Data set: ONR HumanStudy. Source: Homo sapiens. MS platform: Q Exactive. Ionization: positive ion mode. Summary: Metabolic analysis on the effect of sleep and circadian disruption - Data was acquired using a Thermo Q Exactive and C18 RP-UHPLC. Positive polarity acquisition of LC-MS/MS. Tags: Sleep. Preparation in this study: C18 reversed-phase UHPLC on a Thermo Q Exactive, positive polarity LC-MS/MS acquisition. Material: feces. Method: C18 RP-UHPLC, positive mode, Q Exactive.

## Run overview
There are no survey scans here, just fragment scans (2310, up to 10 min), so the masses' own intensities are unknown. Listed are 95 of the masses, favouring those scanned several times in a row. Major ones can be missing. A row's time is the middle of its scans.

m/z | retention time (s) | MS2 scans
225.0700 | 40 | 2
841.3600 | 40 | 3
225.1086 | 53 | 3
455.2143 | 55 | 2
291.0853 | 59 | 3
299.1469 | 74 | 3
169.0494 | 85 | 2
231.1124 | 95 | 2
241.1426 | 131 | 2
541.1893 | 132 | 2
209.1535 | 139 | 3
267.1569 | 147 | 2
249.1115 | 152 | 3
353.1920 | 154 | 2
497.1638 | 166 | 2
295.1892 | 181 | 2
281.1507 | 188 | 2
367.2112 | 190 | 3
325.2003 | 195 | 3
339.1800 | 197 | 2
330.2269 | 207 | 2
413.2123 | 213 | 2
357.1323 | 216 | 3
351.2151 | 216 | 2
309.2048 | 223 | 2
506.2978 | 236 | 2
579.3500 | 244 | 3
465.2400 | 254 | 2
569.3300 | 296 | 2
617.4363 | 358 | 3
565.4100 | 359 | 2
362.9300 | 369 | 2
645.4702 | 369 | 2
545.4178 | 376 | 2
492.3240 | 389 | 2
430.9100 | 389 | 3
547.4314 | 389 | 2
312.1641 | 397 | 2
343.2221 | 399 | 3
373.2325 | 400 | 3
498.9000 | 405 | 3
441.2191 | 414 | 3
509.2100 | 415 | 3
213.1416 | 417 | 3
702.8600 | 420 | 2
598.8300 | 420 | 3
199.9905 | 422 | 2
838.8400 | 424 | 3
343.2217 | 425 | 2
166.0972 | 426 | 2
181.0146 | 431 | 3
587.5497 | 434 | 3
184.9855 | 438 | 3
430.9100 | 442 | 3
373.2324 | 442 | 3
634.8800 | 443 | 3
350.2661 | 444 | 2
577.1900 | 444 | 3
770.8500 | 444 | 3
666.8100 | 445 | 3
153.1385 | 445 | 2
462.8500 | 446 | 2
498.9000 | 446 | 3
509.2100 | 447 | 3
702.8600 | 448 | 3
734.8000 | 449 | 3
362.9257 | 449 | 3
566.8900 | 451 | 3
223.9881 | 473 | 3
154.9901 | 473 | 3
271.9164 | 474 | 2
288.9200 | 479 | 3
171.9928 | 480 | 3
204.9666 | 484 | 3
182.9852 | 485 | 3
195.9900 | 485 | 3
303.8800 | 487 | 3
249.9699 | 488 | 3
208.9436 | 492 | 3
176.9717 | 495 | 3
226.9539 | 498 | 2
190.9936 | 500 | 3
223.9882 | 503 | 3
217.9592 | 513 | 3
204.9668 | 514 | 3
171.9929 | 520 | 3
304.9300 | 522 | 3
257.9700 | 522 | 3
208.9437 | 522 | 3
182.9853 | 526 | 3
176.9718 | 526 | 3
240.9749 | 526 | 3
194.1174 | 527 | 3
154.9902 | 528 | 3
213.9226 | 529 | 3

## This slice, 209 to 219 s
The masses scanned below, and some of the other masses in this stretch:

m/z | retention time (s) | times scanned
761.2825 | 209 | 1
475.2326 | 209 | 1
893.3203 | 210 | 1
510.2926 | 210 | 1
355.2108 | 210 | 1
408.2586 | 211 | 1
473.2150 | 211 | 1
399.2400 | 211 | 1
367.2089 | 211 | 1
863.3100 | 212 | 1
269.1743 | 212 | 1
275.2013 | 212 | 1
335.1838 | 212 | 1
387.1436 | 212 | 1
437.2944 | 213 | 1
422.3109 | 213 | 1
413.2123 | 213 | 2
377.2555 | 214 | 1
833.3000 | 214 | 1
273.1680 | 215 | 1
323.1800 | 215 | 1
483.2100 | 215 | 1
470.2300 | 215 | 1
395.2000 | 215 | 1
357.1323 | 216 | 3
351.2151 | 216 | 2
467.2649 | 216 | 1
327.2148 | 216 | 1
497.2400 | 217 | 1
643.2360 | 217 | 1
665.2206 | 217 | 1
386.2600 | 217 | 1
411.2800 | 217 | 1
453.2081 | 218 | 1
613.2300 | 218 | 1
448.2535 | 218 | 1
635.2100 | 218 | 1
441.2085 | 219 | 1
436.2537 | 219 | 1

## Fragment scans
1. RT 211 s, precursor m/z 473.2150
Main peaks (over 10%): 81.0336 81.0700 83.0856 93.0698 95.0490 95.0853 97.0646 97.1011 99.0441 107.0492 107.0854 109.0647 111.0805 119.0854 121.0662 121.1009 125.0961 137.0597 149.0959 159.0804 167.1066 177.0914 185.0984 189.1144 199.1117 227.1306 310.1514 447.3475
C26H33O8+; most likely C26H32O8 as [M+H]+. No structure assigned.

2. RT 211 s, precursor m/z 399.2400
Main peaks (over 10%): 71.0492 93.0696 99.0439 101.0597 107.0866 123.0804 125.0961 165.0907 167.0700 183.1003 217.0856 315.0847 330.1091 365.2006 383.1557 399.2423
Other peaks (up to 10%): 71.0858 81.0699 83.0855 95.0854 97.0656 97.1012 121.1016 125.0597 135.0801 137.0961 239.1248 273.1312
Fragments with one fitting formula: 121.1016 C9H13+, 107.0866 C8H11+, 95.0854 C7H11+, 93.0696 C7H9+, 81.0699 C6H9+.

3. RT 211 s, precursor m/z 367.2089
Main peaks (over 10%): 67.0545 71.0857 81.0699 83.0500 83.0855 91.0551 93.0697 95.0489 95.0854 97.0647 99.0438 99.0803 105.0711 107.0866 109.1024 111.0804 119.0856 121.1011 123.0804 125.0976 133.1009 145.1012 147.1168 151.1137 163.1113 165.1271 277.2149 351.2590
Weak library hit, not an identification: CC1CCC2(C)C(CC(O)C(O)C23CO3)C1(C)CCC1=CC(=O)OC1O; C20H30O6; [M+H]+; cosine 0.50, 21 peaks. Fragments with one fitting formula: 107.0866 C8H11+, 95.0854 C7H11+, 93.0697 C7H9+, 81.0699 C6H9+, 71.0857 C5H11+.

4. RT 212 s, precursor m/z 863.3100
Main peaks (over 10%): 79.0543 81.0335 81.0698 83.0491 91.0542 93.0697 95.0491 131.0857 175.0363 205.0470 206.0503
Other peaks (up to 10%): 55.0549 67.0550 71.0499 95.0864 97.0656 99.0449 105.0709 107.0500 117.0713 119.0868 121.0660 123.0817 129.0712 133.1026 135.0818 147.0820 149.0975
Fragments with one fitting formula: 131.0857 C10H11+, 93.0697 C7H9+, 91.0542 C7H7+, 81.0698 C6H9+, 79.0543 C6H7+.

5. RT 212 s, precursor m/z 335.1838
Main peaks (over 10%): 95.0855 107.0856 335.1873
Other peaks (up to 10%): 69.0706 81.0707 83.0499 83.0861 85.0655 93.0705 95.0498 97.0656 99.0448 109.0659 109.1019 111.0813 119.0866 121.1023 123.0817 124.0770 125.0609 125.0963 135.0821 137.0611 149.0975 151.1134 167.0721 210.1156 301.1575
Fragments with one fitting formula: 107.0856 C8H11+, 99.0448 C5H7O2+, 95.0855 C7H11+, 85.0655 C5H9O+, 83.0499 C5H7O+.

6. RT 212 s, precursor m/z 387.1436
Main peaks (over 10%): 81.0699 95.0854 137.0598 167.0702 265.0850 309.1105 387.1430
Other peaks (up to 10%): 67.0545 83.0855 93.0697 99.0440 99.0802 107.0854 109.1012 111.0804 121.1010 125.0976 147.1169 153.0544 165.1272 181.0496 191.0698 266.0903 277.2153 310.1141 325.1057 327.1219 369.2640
Assigned product ions: 309.1105 C19H17O4+, 265.0850 C17H13O3+, 167.0702 C9H11O3+, 137.0598 C8H9O2+, 95.0854 C7H11+, 81.0699 C6H9+. Ion formula probably C21H23O7+.

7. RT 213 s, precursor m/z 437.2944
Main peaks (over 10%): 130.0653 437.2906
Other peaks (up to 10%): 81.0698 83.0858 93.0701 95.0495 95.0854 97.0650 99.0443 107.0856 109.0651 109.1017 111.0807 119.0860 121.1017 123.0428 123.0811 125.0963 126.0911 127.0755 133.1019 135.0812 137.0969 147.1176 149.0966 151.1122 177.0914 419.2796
Fragments with one fitting formula: 130.0653 C9H8N+, 109.1017 C8H13+, 107.0856 C8H11+, 95.0854 C7H11+, 81.0698 C6H9+. Often a marker: 130.0653 (indole methylene); isomers are possible.

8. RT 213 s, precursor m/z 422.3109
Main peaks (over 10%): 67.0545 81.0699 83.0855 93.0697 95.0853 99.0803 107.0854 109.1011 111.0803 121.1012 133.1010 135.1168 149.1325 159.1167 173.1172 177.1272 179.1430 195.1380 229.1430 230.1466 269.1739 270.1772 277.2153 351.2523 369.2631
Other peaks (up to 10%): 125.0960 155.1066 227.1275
Peaks explained: 229.1430 C12H21O4+, 173.1172 C9H17O3+. Ion formula probably C21H44NO7+.

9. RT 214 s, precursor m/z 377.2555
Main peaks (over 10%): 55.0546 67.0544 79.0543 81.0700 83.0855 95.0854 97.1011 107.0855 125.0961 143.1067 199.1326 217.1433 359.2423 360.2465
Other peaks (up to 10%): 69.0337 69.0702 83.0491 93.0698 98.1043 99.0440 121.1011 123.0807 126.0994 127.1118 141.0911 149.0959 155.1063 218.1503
Ion formula probably C19H37O7+.

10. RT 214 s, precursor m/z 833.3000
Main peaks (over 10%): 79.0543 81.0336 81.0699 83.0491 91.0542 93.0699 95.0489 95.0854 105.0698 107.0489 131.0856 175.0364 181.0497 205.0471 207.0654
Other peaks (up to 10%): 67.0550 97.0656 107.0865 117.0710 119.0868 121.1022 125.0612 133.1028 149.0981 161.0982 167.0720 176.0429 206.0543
C42H50NaO16+; most likely C42H50O16 as [M+Na]+. No structure assigned. Another ion of the same compound would help confirm this.

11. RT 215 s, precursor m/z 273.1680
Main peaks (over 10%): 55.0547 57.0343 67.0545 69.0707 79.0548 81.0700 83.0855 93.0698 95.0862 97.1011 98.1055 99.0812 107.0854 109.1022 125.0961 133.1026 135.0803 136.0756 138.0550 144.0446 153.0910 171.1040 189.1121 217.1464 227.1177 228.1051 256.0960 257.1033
C14H25O5+; most likely C14H24O5 as [M+H]+. No structure assigned.

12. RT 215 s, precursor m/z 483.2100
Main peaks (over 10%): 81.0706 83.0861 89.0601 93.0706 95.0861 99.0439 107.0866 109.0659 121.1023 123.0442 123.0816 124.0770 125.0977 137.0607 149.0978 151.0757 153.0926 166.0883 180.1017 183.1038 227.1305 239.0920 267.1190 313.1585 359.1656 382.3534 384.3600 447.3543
Fragments with one fitting formula: 109.0659 C7H9O+, 107.0866 C8H11+, 95.0861 C7H11+, 93.0706 C7H9+, 81.0706 C6H9+.

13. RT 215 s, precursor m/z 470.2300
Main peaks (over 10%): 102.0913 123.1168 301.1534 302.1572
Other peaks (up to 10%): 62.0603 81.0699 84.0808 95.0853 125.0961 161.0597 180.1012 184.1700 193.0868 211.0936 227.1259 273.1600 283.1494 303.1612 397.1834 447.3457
Fragments with one fitting formula: 123.1168 C9H15+, 81.0699 C6H9+.

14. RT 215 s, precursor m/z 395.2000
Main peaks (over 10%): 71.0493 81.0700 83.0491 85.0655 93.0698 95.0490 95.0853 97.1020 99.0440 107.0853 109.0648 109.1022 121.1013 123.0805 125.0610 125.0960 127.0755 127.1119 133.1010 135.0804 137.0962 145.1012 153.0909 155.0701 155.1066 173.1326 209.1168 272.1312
Tentative formulas, best first: C20H31N2O4S+ 0.23. Fragments with one fitting formula: 121.1013 C9H13+, 109.1022 C8H13+, 107.0853 C8H11+, 95.0853 C7H11+, 93.0698 C7H9+.

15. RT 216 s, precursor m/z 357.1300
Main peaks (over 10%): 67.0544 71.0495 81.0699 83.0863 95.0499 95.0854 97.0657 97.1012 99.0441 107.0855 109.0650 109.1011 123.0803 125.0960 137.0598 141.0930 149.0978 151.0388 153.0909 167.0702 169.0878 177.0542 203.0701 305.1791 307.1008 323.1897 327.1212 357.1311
Ion formula probably C20H21O6+. A better scan would help confirm this.

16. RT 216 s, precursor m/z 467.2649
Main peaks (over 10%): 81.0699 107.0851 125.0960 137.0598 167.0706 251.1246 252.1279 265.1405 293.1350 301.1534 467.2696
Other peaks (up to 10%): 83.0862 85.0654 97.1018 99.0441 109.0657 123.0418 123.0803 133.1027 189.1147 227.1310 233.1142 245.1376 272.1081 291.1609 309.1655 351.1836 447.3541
Fragments with one fitting formula: 109.0657 C7H9O+, 107.0851 C8H11+, 97.1018 C7H13+, 85.0654 C5H9O+, 81.0699 C6H9+.

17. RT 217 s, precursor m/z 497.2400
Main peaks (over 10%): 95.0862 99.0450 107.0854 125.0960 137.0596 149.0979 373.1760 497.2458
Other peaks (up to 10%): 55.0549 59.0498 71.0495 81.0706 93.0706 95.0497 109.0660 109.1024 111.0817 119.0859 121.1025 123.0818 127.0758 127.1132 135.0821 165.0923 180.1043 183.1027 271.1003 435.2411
Fragments with one fitting formula: 107.0854 C8H11+, 99.0450 C5H7O2+, 95.0862 C7H11+, 93.0706 C7H9+, 81.0706 C6H9+.

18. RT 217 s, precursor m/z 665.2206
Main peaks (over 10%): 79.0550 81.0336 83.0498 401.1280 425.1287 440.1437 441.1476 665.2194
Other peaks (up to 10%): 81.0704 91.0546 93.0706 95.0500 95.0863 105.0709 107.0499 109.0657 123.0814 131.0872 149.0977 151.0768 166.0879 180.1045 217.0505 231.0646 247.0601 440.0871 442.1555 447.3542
Assigned ions: 83.0498 C5H7O+, 81.0336 C5H5O+. Ion formula probably C33H38NaO13+. Class: Furanoid lignans.

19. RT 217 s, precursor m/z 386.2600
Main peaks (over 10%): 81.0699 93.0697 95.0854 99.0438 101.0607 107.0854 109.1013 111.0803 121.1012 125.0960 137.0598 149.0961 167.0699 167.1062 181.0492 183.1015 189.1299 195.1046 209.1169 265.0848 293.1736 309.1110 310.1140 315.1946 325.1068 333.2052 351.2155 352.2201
Fragments with one fitting formula: 109.1013 C8H13+, 107.0854 C8H11+, 95.0854 C7H11+, 93.0697 C7H9+, 81.0699 C6H9+.

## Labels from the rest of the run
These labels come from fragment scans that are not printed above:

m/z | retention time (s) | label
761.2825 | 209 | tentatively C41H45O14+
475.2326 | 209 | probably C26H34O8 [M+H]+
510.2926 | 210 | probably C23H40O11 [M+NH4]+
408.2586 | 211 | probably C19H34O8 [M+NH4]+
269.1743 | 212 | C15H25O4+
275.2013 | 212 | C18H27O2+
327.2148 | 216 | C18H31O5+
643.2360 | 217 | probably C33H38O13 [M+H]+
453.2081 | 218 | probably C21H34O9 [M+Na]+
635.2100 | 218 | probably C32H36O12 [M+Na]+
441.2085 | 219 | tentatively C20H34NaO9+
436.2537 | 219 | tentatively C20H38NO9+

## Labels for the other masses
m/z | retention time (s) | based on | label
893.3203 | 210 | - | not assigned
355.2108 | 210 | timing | probably [M+H-2H2O]+ of the molecule that gives 408.2586 (C19H34O8)
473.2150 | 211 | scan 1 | probably C26H32O8 [M+H]+
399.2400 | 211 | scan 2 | not assigned
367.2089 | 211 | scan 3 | not assigned
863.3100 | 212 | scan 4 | not assigned
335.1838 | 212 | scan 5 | not assigned
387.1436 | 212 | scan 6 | tentatively C21H23O7+
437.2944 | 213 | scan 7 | not assigned
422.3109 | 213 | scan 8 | tentatively C21H44NO7+
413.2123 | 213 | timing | probably [M+Na]+ of the molecule that gives 408.2586 (C19H34O8)
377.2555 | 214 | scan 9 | tentatively C19H37O7+
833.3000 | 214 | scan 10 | probably C42H50O16 [M+Na]+
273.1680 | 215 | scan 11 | probably C14H24O5 [M+H]+
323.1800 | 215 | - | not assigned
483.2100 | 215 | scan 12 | not assigned
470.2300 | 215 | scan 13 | not assigned
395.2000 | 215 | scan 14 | not assigned
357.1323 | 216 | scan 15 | tentatively C20H21O6+
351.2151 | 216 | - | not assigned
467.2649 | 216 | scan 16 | not assigned
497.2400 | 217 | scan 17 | not assigned
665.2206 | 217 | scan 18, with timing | probably [M+Na]+ of the molecule that gives 643.2360 (C33H38O13)
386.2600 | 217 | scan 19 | not assigned
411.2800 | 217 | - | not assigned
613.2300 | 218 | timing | probably [M+H]+ of the molecule that gives 635.2100 (C32H36O12)
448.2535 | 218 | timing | probably [M+NH4]+ of the molecule that gives 453.2081 (C21H34O9)

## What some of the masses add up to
- At 211 s, 3 masses probably come from one molecule, C19H34O8: 408.2586 [M+NH4]+, 413.2123 [M+Na]+ and 355.2108 [M+H-2H2O]+.
- At 217 s, 2 masses probably come from one molecule, C33H38O13: 643.2360 [M+H]+ and 665.2206 [M+Na]+.
- At 218 s, 2 masses probably come from one molecule, C21H34O9: 453.2081 [M+Na]+ and 448.2535 [M+NH4]+.
- At 218 s, 2 masses probably come from one molecule, C32H36O12: 635.2100 [M+Na]+ and 613.2300 [M+H]+.